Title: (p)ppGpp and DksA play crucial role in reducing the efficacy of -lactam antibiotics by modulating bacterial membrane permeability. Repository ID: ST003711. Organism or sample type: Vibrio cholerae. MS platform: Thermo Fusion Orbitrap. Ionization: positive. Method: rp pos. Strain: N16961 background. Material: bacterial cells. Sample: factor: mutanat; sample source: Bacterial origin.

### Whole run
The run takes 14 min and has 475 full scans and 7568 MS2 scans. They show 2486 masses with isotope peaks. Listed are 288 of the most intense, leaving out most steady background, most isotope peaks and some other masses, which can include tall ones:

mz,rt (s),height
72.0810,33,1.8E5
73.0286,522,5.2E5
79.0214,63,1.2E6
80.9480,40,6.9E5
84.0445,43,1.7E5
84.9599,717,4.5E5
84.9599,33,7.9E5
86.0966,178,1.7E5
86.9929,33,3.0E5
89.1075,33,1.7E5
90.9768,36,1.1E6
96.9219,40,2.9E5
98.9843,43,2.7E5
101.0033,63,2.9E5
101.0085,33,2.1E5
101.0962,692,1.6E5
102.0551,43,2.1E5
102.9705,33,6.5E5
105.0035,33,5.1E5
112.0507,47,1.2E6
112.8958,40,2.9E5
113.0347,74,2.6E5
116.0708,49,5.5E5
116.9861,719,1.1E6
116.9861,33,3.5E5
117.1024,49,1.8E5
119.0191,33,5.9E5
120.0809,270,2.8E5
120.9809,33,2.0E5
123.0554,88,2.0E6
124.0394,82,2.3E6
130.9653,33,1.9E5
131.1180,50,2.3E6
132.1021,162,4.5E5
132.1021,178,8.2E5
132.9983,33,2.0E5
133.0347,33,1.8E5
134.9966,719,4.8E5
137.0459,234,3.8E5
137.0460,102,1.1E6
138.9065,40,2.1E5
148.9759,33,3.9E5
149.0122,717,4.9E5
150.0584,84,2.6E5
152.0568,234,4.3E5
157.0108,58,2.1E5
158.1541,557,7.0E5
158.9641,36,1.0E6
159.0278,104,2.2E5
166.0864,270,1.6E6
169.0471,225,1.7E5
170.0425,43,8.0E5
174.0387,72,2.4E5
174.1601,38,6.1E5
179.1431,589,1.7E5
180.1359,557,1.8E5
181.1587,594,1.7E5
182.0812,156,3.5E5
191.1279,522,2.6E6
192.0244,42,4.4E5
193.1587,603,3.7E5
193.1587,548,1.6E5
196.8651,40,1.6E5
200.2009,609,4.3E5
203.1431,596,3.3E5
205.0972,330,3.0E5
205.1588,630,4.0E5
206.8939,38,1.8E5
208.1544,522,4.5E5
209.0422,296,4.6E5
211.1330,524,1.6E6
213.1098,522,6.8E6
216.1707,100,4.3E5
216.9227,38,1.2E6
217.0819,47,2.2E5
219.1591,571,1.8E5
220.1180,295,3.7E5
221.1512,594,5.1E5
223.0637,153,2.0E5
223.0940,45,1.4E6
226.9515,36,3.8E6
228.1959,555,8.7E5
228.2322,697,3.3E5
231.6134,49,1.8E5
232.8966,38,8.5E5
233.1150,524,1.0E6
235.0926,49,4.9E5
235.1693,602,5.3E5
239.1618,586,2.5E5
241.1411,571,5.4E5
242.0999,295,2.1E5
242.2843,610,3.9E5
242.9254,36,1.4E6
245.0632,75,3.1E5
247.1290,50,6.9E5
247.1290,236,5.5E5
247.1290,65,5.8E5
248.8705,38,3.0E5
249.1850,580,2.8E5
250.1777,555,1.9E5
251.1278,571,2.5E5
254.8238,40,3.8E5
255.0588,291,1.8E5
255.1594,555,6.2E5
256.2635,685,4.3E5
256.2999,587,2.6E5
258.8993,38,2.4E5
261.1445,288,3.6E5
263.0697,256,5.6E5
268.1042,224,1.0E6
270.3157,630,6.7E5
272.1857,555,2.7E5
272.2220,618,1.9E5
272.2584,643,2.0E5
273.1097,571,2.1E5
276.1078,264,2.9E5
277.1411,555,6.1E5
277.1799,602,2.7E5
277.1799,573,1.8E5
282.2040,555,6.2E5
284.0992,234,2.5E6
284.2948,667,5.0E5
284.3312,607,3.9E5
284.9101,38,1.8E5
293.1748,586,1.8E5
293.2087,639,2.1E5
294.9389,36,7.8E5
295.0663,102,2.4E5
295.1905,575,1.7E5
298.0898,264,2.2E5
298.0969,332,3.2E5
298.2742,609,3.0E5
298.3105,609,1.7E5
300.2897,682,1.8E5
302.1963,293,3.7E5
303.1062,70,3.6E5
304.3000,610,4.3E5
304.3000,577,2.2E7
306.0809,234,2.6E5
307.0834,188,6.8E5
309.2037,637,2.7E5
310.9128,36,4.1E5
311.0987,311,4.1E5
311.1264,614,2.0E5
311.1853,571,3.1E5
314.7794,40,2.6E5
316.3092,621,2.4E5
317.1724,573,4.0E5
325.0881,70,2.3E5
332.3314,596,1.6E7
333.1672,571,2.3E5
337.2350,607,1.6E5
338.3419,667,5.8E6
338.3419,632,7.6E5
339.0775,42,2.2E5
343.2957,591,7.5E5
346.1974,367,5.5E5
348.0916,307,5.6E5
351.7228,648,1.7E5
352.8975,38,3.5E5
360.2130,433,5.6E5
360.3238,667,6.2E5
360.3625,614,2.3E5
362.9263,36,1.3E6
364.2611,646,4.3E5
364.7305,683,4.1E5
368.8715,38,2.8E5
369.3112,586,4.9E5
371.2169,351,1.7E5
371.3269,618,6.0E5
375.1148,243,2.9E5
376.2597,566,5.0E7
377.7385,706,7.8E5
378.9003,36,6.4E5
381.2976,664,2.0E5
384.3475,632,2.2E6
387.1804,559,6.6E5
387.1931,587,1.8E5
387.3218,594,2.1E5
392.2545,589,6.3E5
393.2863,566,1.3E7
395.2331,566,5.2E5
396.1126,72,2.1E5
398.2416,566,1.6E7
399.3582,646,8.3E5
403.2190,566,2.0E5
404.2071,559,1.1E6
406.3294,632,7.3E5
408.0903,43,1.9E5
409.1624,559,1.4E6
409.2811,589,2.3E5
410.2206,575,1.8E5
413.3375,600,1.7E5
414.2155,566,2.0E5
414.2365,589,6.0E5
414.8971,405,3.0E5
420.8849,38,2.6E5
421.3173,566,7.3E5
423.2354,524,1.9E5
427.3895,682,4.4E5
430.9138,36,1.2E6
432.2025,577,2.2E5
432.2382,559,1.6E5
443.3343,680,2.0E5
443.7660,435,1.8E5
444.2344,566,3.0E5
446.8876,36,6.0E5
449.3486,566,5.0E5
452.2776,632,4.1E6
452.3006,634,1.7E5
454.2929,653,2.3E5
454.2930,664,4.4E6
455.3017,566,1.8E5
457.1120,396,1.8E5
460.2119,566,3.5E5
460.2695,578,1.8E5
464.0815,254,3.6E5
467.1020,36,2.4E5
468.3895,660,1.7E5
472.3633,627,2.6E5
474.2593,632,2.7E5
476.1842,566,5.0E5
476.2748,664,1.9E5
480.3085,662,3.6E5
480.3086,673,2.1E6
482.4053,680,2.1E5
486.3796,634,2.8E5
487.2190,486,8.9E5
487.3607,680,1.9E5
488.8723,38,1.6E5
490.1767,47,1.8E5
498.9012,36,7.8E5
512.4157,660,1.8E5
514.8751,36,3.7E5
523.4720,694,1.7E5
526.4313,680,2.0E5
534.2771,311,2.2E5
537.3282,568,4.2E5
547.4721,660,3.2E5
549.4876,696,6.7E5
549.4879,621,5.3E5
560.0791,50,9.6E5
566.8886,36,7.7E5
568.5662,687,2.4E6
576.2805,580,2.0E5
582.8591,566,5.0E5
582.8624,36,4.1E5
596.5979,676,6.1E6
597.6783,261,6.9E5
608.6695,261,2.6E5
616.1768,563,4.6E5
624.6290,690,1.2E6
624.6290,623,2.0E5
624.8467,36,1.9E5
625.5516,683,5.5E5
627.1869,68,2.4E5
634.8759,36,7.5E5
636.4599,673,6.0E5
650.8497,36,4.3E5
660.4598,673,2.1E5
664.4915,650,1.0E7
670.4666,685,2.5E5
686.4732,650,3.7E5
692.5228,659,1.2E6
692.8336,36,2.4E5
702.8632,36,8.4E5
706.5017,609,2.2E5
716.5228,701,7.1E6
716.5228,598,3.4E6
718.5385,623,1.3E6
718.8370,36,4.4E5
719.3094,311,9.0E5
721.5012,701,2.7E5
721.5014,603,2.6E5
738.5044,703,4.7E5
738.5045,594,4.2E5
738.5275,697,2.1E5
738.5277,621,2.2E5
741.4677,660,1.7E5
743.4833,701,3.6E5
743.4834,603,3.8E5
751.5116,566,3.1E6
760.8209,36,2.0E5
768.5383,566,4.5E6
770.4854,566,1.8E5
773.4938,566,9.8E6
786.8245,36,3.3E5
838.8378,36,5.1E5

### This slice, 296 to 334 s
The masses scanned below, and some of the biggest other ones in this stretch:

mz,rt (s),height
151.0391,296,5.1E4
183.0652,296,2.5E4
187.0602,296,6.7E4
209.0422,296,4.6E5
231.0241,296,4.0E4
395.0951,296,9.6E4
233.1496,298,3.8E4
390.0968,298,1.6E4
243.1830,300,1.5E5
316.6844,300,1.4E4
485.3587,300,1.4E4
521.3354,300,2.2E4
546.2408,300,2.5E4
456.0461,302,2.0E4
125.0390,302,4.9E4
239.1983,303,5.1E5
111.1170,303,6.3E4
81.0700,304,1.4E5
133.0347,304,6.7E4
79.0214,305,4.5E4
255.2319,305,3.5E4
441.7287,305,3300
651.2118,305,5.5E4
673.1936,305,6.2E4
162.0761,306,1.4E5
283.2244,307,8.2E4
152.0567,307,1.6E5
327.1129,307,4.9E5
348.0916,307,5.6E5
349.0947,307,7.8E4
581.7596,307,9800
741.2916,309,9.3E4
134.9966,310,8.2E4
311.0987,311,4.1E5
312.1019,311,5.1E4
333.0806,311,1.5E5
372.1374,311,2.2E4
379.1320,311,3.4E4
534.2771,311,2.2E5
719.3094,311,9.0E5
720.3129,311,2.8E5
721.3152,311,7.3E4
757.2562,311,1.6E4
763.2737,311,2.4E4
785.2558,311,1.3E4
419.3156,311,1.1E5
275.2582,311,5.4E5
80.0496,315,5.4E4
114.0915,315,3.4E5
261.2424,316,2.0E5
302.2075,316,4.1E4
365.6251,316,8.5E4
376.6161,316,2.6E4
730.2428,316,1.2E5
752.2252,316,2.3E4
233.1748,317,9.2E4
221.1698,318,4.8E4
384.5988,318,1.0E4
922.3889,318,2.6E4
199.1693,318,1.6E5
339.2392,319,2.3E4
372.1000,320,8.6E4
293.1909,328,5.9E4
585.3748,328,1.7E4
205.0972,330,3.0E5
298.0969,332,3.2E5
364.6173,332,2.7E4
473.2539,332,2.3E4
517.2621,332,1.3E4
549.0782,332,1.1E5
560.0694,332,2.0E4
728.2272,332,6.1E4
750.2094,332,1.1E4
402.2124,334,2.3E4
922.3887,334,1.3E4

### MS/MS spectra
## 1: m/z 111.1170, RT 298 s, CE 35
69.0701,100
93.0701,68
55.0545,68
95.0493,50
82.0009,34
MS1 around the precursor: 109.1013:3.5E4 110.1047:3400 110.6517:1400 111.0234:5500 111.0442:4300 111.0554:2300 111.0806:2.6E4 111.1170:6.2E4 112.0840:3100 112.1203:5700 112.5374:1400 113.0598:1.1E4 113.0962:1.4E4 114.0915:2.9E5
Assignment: The ion is C8H15+.
Fragment ions: 69.0701: C5H9+ loss of C3H6 | 55.0545: C4H7+ loss of C4H8

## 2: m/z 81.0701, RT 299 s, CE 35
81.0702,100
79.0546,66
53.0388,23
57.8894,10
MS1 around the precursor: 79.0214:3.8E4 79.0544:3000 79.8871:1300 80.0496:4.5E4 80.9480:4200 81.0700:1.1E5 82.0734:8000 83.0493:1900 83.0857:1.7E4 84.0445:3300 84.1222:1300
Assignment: The ion is C6H9+. This scan alone may not settle the call.

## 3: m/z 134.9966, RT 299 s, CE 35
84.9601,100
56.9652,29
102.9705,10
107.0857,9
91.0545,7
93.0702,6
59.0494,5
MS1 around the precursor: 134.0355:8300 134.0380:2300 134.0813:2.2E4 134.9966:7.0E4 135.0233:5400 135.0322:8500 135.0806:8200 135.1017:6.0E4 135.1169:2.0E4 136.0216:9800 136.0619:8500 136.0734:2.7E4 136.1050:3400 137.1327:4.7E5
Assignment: Reads as calcium adduct ion (CaC2H7O4+). The spectrum may be mixed.

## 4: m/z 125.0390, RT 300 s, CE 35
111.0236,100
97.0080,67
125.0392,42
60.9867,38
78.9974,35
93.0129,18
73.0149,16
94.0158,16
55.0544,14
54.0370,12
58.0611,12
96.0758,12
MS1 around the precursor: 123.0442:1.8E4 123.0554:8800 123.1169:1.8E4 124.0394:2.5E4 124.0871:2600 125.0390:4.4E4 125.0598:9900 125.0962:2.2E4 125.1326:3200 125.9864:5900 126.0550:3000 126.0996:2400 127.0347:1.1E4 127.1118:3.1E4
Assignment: Reads as aluminium adduct ion (AlC2H10O4+).

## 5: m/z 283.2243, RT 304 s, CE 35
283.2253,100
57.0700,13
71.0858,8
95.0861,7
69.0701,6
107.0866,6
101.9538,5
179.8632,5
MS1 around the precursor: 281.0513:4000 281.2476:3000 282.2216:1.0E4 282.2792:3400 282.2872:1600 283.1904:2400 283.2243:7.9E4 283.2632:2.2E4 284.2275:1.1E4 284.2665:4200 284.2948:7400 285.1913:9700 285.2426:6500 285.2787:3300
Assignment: Likely formula C15H32O3 ([M+Na]+, ion C15H32NaO3+). This ion alone may not settle the call.
Fragment ions: 283.2253: precursor | 107.0866: C8H11+ | 95.0861: C7H11+ | 71.0858: C5H11+ | 69.0701: C5H9+ | 57.0700: C4H9+

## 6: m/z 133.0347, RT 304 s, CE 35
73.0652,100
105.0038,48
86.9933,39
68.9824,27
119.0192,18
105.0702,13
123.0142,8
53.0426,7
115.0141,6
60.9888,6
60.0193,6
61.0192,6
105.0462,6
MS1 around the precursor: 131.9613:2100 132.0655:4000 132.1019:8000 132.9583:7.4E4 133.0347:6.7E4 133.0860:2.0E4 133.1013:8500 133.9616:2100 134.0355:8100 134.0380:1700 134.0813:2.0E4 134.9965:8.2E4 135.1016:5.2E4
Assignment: Reads as magnesium adduct ion (MgC3H9O4+). The spectrum may be mixed.

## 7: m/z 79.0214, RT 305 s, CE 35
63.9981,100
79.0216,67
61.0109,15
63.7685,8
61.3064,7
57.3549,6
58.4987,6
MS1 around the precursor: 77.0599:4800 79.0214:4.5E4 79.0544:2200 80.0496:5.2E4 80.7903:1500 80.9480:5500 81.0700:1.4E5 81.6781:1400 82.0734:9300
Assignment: C2H6OS, seen as [M+H]+; assigned to Dimethyl sulfoxide, C[S+](C)[O-].
Structure candidates for C2H6OS [M+H]+, most likely first: Dimethyl sulfoxide, C[S+](C)[O-] (0.90) | other (0.10)
Fragment ions: 79.0216: precursor | 61.0109: C2H5S+ loss of H2O

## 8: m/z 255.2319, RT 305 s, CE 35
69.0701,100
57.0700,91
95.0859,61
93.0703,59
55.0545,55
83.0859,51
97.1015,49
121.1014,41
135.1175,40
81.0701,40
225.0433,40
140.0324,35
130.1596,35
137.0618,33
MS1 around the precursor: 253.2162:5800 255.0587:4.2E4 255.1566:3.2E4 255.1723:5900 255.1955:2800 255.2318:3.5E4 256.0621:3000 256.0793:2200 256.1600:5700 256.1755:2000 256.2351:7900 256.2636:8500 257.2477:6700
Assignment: The ion is C16H31O2+.
Fragment ions: 135.1175: C10H15+ | 121.1014: C9H13+ | 97.1015: C7H13+ | 95.0859: C7H11+ | 93.0703: C7H9+ | 83.0859: C6H11+ | 81.0701: C6H9+ | 69.0701: C5H9+ | 57.0700: C4H9+ | 55.0545: C4H7+

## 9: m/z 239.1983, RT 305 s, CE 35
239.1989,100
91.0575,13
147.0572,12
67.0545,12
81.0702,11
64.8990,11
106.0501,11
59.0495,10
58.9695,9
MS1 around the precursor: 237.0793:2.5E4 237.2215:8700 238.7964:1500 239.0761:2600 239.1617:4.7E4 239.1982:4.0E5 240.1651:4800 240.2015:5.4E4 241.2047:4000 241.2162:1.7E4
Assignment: The ion is C13H28NaO2+. This ion alone may not settle the call.

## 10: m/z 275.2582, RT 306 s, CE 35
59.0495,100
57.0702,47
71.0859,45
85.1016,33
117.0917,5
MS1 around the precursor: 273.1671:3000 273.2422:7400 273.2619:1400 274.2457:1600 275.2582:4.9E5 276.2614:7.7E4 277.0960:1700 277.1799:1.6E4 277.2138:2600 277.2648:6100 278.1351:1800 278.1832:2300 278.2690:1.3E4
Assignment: Likely formula C16H34O3 ([M+H]+, ion C16H35O3+).
Structure candidates for C16H34O3 [M+H]+, most likely first: 1-(1-decoxypropan-2-yloxy)propan-2-ol, CCCCCCCCCCOCC(C)OCC(C)O (0.11) | CC(C)CCCC(C)CCOCC(C)OCC(C)O (in silico) (0.08) | other (0.81)
Fragment ions: 117.0917: C6H13O2+ | 85.1016: C6H13+ | 71.0859: C5H11+ | 59.0495: C3H7O+ | 57.0702: C4H9+

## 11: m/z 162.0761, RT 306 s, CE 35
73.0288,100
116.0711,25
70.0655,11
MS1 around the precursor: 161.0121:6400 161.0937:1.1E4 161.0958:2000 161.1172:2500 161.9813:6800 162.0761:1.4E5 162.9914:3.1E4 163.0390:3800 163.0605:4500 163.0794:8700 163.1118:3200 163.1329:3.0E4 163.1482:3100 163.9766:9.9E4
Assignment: The ion is C6H12NO4+.
Fragment ions: 116.0711: C5H10NO2+ loss of CH2O2 | 73.0288: C3H5O2+ loss of C3H7NO2 | 70.0655: C4H8N+ loss of C2H4O4

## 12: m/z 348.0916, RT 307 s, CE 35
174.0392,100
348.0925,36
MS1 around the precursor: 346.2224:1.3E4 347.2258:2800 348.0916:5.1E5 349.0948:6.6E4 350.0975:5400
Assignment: Ion formula probably C12H15N5NaO6+. This ion alone may not settle the call.
Fragment ions: 348.0925: precursor | 174.0392: C5H5N5NaO+

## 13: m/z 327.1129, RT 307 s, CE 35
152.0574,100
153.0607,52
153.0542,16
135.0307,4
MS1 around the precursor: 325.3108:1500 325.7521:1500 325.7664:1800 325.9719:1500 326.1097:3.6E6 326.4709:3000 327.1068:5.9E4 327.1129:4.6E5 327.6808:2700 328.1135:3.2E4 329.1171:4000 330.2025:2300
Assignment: Ion formula probably C12H16N5O6+. What was isolated is the M+1 isotope of that ion.

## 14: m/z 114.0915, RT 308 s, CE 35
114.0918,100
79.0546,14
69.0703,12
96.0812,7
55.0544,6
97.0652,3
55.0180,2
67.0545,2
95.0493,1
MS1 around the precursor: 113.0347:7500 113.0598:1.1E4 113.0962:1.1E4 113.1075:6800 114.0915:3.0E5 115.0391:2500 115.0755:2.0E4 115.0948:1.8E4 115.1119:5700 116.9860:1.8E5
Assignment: The ion is C6H12NO+.
Fragment ions: 114.0918: precursor | 97.0652: C6H9O+ loss of NH3 | 96.0812: C6H10N+ loss of H2O | 79.0546: C6H7+ loss of H2O + NH3 | 69.0703: C5H9+ loss of CH3NO | 67.0545: C5H7+ loss of CH5NO | 55.0544: C4H7+ loss of C2H5NO | 55.0180: C3H3O+ loss of C3H9N

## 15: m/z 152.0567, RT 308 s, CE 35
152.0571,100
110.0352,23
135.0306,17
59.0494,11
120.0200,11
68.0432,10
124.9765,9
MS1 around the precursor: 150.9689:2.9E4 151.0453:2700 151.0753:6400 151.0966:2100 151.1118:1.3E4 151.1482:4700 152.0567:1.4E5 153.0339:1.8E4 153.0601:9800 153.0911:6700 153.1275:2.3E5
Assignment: The ion is C5H6N5O+.

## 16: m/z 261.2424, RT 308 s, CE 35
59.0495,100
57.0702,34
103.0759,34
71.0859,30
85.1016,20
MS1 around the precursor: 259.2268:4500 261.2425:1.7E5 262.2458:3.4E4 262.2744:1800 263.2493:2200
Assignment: Likely formula C15H32O3 ([M+H]+, ion C15H33O3+).
Structure candidates for C15H32O3 [M+H]+, most likely first: 1-[2-(2-methoxyethoxy)ethoxy]decane, CCCCCCCCCCOCCOCCOC (0.45) | other (0.55)
Fragment ions: 103.0759: C5H11O2+ | 85.1016: C6H13+ | 71.0859: C5H11+ | 59.0495: C3H7O+ | 57.0702: C4H9+

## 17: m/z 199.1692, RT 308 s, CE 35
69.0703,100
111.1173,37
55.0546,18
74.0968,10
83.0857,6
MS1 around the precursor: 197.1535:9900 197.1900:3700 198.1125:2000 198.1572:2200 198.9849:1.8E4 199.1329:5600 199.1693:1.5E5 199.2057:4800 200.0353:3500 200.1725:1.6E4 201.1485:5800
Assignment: The ion is C12H23O2+.
Fragment ions: 111.1173: C8H15+ loss of C4H8O2 | 83.0857: C6H11+ | 69.0703: C5H9+ | 55.0546: C4H7+

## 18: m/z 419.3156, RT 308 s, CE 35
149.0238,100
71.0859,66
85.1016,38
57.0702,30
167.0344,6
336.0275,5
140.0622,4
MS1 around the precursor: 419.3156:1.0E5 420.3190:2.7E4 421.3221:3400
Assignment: C26H43O4+ fits the precursor's mass; [M+H]+ of C26H42O4. Structure not assigned.
Fragment ions: 167.0344: C8H7O4+ | 149.0238: C8H5O3+ | 85.1016: C6H13+ | 71.0859: C5H11+ | 57.0702: C4H9+

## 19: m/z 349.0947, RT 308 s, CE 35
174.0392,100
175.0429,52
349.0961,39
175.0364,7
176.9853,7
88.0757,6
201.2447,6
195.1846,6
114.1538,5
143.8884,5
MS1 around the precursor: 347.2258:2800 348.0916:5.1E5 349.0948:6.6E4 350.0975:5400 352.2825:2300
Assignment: Candidate ion formulas, none certain: C13H18N4NaO4S+ 0.14. Low-mass fragments fit 88.0757 C4H10NO+.

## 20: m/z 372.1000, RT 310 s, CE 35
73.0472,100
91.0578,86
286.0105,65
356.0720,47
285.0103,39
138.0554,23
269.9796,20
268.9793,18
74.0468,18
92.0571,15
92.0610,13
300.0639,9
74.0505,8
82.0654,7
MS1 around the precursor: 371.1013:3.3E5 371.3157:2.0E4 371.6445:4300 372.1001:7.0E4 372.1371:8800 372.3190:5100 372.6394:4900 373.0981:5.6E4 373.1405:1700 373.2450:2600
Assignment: Low-mass fragments fit 138.0554 C7H8NO2+, 82.0654 C5H8N+.

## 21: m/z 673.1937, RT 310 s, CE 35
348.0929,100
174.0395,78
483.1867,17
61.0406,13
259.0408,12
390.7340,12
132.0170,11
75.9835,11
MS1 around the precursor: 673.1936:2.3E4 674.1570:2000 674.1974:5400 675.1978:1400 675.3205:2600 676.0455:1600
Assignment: Elutes with scan 12, and together they fit one molecule, C12H15N5O6, as [M+Na]+ there and [2M+Na]+ here. Without that clue: No confident match or formula.

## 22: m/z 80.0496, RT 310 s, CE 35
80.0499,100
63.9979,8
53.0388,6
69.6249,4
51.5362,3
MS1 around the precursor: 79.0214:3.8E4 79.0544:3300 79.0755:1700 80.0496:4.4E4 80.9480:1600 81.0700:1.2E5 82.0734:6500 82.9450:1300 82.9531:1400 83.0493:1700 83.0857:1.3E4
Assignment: Ion formula probably C5H6N+.

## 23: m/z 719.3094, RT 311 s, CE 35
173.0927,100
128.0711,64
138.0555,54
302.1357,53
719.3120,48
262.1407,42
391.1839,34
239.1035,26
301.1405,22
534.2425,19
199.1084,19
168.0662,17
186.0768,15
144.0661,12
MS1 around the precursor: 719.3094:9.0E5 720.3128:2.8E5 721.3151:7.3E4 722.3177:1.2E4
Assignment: Likely formula C29H46N6O15 ([M+H]+, ion C29H47N6O15+).
Structure candidates, most likely first: CC(=O)NC1C(O)OC(CO)C(O)C1OC(C)C(=O)NC(C)C(=O)NC(CCC(=O)NC(CCCC(N)C(=O)O)C(=O)NC(C)C(=O)O)C(=O)O as [M+H-H2O]+ (0.06) | CC(=O)NC1C2OCC(O2)C(O)C1OC(C)C(=O)NC(C)C(=O)NC(CCC(=O)NC(CCCC(N)C(=O)O)C(=O)NC(C)C(=O)O)C(=O)O as [M+H]+ (in silico) (0.06) | CC(=O)NC1C2OCC(O2)C(O)C1OC(C)C(=O)NC(C)C(=O)NC(CCC(=O)O)C(=O)NC(CCCC(N)C(=O)O)C(=O)NC(C)C(=O)O as [M+H]+ (0.03) | other (0.85)
Fragment ions: 719.3120: precursor | 302.1357: C12H20N3O6+ | 301.1405: C13H21N2O6+ | 262.1407: C10H20N3O5+ | 239.1035: C11H15N2O4+ | 199.1084: C9H15N2O3+ | 186.0768: C8H12NO4+ | 173.0927: C7H13N2O3+ | 168.0662: C8H10NO3+ | 144.0661: C6H10NO3+ | 138.0555: C7H8NO2+ | 128.0711: C6H10NO2+

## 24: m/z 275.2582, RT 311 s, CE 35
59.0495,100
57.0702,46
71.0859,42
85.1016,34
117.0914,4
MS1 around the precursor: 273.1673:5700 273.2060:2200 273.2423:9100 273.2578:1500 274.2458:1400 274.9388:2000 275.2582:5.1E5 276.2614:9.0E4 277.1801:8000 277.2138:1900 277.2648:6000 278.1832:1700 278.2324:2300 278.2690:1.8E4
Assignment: Likely formula C16H34O3 ([M+H]+, ion C16H35O3+).
Structure candidates for C16H34O3 [M+H]+, most likely first: 1-(1-decoxypropan-2-yloxy)propan-2-ol, CCCCCCCCCCOCC(C)OCC(C)O (0.11) | CC(C)CCCC(C)CCOCC(C)OCC(C)O (in silico) (0.08) | other (0.81)
Fragment ions: 117.0914: C6H13O2+ | 85.1016: C6H13+ | 71.0859: C5H11+ | 59.0495: C3H7O+ | 57.0702: C4H9+

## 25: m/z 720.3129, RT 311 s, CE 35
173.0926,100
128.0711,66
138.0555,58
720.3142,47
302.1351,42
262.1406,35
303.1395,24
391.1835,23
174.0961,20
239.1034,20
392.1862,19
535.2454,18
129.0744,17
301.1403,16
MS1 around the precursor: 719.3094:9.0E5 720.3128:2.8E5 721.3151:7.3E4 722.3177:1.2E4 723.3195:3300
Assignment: Likely formula C29H46N6O15 ([M+H]+, ion C29H47N6O15+). What was isolated is the M+1 isotope of that ion.

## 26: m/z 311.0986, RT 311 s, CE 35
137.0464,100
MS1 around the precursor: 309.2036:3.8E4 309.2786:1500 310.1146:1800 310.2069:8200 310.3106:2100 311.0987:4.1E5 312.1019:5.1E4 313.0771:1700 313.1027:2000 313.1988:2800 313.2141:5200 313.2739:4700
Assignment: Likely formula C12H14N4O6 ([M+H]+, ion C12H15N4O6+).
Structure candidates for C12H14N4O6 [M+H]+, most likely first: CC(=O)OCC1OC(n2cnc3c(=O)[nH]cnc32)C(O)C1O (0.28) | other (0.72)
Fragment ions: 137.0464: C5H5N4O+

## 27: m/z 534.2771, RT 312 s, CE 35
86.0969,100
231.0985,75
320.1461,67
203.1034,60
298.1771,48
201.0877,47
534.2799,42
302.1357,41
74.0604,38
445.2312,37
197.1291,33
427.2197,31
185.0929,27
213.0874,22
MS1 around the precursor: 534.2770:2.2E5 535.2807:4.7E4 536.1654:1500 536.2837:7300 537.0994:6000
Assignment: Likely formula C22H39N5O10 ([M+H]+, ion C22H40N5O10+).
Fragment ions: 534.2799: precursor | 445.2312: C19H33N4O8+ loss of C3H7NO2 | 427.2197: C19H31N4O7+ | 320.1461: C12H22N3O7+ | 302.1357: C12H20N3O6+ | 298.1771: C14H24N3O4+ | 231.0985: C9H15N2O5+ | 213.0874: C9H13N2O4+ | 203.1034: C8H15N2O4+ | 201.0877: C8H13N2O4+ | 197.1291: C10H17N2O2+ | 185.0929: C8H13N2O3+ | 86.0969: C5H12N+ | 74.0604: C3H8NO+

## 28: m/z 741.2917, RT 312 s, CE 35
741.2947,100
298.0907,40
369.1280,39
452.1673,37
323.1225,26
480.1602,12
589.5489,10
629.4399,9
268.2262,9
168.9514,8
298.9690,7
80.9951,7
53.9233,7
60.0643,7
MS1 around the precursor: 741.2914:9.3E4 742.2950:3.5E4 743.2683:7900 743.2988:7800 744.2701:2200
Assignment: Elutes with scan 23, and together they fit one molecule, C29H46N6O15, as [M+H]+ there and [M+Na]+ here. That would make the ion C29H46N6NaO15+.
Fragment ions: 741.2947: precursor | 323.1225: C13H20N2NaO6+ | 298.0907: C11H17NNaO7+ | 268.2262: C14H31NNaO2+ | 80.9951: C2H2NaO2+

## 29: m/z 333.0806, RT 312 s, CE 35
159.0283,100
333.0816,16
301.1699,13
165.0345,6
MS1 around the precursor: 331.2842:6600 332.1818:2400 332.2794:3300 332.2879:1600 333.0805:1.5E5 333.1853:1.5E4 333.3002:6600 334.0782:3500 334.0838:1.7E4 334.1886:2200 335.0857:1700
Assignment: Elutes with scan 26, and the two masses fit one molecule, C12H14N4O6, as [M+H]+ there and [M+Na]+ here. So this ion is probably C12H14N4NaO6+.
Fragment ions: 333.0816: precursor | 159.0283: C5H4N4NaO+

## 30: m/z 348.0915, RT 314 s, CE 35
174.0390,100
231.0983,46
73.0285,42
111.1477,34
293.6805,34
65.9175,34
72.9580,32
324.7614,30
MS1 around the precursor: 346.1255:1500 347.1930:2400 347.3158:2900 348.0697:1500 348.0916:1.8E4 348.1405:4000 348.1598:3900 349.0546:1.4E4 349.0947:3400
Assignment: Ion formula probably C12H15N5NaO6+. This ion alone may not settle the call.
Fragment ions: 231.0983: C9H15N2O5+ | 73.0285: C3H5O2+

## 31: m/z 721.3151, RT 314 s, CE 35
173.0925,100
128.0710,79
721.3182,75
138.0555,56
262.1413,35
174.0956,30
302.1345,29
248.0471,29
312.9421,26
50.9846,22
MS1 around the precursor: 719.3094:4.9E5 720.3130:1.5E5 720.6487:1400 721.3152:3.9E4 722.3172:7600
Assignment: Low-mass fragments fit 173.0925 C7H13N2O3+, 138.0555 C7H8NO2+, 128.0710 C6H10NO2+.

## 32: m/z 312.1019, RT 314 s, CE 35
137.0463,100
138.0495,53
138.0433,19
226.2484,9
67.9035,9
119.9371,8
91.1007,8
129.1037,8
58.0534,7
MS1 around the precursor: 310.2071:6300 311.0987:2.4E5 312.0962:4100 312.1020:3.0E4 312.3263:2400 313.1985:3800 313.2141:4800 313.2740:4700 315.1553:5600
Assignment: Likely formula C12H14N4O6 ([M+H]+, ion C12H15N4O6+). What was isolated is the M+1 isotope of that ion.

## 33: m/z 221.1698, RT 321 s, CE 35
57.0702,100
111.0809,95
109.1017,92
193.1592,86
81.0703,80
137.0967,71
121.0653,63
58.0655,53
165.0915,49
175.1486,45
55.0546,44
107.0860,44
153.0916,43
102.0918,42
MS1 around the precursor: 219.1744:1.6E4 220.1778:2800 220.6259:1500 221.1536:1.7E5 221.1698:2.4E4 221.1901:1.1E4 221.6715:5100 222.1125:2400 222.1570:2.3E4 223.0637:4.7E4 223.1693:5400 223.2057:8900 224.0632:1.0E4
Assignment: Low-mass fragments fit 102.0918 C5H12NO+, 58.0655 C3H8N+, 57.0702 C4H9+. The spectrum may be mixed.

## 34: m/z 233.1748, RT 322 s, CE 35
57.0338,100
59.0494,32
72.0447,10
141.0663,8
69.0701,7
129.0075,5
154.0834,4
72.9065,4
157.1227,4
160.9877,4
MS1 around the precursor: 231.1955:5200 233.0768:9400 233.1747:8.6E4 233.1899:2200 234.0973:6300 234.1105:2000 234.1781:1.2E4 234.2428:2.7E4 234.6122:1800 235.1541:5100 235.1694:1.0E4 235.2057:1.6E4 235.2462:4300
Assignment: The ion is C12H25O4+.
Structure candidates, most likely first: C=CCOCC(C)OCC(C)OCC(C)O as [M+H]+ (0.05) | Tetrapropylene glycol, CC(O)COC(C)COC(C)COC(C)CO as [M+H-H2O]+ (0.05) | other (0.90)
Fragment ions: 157.1227: C9H17O2+ loss of C3H8O2 | 69.0701: C5H9+ | 59.0494: C3H7O+ | 57.0338: C3H5O+

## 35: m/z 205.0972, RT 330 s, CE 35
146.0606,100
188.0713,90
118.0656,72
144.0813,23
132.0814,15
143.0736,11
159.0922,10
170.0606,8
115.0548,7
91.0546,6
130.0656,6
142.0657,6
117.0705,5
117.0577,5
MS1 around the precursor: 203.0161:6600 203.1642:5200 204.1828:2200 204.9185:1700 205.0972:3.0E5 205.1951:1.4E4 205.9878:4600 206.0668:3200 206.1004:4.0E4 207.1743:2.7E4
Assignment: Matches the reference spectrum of Tryptophan. Formula C11H12N2O2, ion [M+H]+, structure NC(Cc1c[nH]c2ccccc12)C(=O)O.
Fragment ions: 188.0713: C11H10NO2+ loss of NH3 | 170.0606: C11H8NO+ loss of H2O + NH3 | 159.0922: C10H11N2+ tryptophan immonium | 146.0606: C9H8NO+ loss of C2H5NO | 144.0813: C10H10N+ loss of CH3NO2 | 143.0736: C10H9N+• | 142.0657: C10H8N+ loss of CH5NO2 | 132.0814: C9H10N+ (piece *Cc1c[nH]c2ccccc12) | 130.0656: C9H8N+ indolylmethyl (quinolinium) | 118.0656: C8H8N+ (piece *c1c[nH]c2ccccc12) | 117.0705: C9H9+ loss of C2H4N2O2 | 115.0548: C9H7+ loss of C2H6N2O2 | 91.0546: C7H7+

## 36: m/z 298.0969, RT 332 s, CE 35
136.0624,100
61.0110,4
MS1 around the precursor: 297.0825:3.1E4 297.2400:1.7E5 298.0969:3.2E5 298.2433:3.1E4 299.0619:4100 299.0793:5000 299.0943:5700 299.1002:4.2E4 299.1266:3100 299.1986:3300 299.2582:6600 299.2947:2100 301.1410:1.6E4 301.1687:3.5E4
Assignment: Neutral formula C11H15N5O3S ([M+H]+); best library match 5'-methylthioadenosine, SMILES CSCC1OC(n2cnc3c(N)ncnc32)C(O)C1O.
Fragment ions: 136.0624: C5H6N5+ protonated adenine | 61.0110: C2H5S+

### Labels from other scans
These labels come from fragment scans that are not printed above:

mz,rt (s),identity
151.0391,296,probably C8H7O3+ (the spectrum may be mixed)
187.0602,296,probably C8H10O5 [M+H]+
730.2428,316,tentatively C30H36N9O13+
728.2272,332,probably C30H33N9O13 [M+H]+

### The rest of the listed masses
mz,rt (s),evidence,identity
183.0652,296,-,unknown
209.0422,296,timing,probably [M+Na]+ of the molecule that gives 187.0602 (C8H10O5)
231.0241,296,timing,probably [M+2Na-H]+ of the molecule that gives 187.0602 (C8H10O5)
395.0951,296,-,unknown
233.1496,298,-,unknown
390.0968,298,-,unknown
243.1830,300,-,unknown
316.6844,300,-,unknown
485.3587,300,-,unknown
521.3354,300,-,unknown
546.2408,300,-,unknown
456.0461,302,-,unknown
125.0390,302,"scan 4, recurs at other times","probably an aluminium adduct ion (perhaps background, or a peak's tail)"
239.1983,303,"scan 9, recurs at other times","probably C13H28NaO2+ (perhaps background, or a peak's tail)"
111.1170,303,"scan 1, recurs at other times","C8H15+ (perhaps background, or a peak's tail)"
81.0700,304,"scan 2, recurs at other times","probably C6H9+ (perhaps background, or a peak's tail)"
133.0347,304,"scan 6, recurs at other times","probably a magnesium adduct ion (perhaps background, or a peak's tail)"
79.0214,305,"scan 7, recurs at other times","Dimethyl sulfoxide, C2H6OS [M+H]+, usually a lab contaminant (perhaps background, or a peak's tail)"
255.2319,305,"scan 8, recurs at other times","C16H31O2+ (perhaps background, or a peak's tail)"
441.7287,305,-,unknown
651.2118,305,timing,probably [2M+H]+ of the molecule that gives 348.0916 (tentatively C12H15N5O6)
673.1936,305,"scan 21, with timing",probably [2M+Na]+ of the molecule that gives 348.0916 (tentatively C12H15N5O6)
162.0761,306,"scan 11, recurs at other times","C6H12NO4+ (perhaps background, or a peak's tail)"
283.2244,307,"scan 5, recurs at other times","probably C15H32O3 [M+Na]+ (perhaps background, or a peak's tail)"
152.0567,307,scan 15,probably C5H6N5O+
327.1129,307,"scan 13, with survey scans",probably an isotope peak of 326.1097
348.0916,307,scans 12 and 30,"tentatively C12H15N5NaO6+, which with 651.2118 and 673.1936 fits [M+Na]+ of C12H15N5O6"
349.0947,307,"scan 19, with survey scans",probably an isotope peak of 348.0916
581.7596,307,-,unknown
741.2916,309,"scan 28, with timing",probably [M+Na]+ of the molecule that gives 719.3094 (C29H46N6O15)
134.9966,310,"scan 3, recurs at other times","probably a calcium adduct ion (perhaps background, or a peak's tail)"
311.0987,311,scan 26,probably C12H14N4O6 [M+H]+
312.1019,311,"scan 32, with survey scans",probably an isotope peak of 311.0987
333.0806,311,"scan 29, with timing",probably [M+Na]+ of the molecule that gives 311.0987 (C12H14N4O6)
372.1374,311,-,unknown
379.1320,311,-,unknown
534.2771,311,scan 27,probably C22H39N5O10 [M+H]+
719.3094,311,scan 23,probably C29H46N6O15 [M+H]+
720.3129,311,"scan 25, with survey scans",probably an isotope peak of 719.3094
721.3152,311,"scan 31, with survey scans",probably an isotope peak of 719.3094
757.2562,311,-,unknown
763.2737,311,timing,probably [M+2Na-H]+ of the molecule that gives 719.3094 (C29H46N6O15)
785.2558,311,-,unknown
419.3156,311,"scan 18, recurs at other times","probably C26H42O4 [M+H]+ (perhaps background, or a peak's tail)"
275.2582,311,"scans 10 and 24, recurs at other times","probably C16H34O3 [M+H]+ (perhaps background, or a peak's tail)"
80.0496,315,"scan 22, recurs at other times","tentatively C5H6N+ (perhaps background, or a peak's tail)"
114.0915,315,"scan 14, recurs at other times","C6H12NO+ (perhaps background, or a peak's tail)"
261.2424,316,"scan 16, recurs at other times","probably C15H32O3 [M+H]+ (perhaps background, or a peak's tail)"
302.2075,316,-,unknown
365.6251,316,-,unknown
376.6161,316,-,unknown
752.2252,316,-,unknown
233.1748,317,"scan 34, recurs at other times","C12H25O4+ (perhaps background, or a peak's tail)"
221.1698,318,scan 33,unknown
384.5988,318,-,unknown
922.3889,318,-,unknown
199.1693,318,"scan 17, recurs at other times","C12H23O2+ (perhaps background, or a peak's tail)"
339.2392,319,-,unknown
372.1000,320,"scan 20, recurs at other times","unknown (perhaps background, or a peak's tail)"
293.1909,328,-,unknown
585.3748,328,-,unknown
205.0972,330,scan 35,"putatively Tryptophan, C11H12N2O2 [M+H]+"
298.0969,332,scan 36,"putatively 5'-methylthioadenosine, C11H15N5O3S [M+H]+"
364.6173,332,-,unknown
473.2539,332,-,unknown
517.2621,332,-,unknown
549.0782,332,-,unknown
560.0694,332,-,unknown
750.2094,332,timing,probably [M+Na]+ of the molecule that gives 728.2272 (C30H33N9O13)
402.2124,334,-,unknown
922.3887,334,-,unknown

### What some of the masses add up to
- At 296 s, 3 masses probably come from one molecule, C8H10O5: 187.0602 [M+H]+, 209.0422 [M+Na]+ and 231.0241 [M+2Na-H]+.
- At 307 s, 3 masses probably come from one molecule, C12H15N5O6: 348.0916 [M+Na]+, 651.2118 [2M+H]+ and 673.1936 [2M+Na]+.
- At 311 s, 3 masses probably come from one molecule, C29H46N6O15: 719.3094 [M+H]+, 741.2916 [M+Na]+ and 763.2737 [M+2Na-H]+.
- At 311 s, 2 masses probably come from one molecule, C12H14N4O6: 311.0987 [M+H]+ and 333.0806 [M+Na]+.
- At 332 s, 2 masses probably come from one molecule, C30H33N9O13: 728.2272 [M+H]+ and 750.2094 [M+Na]+.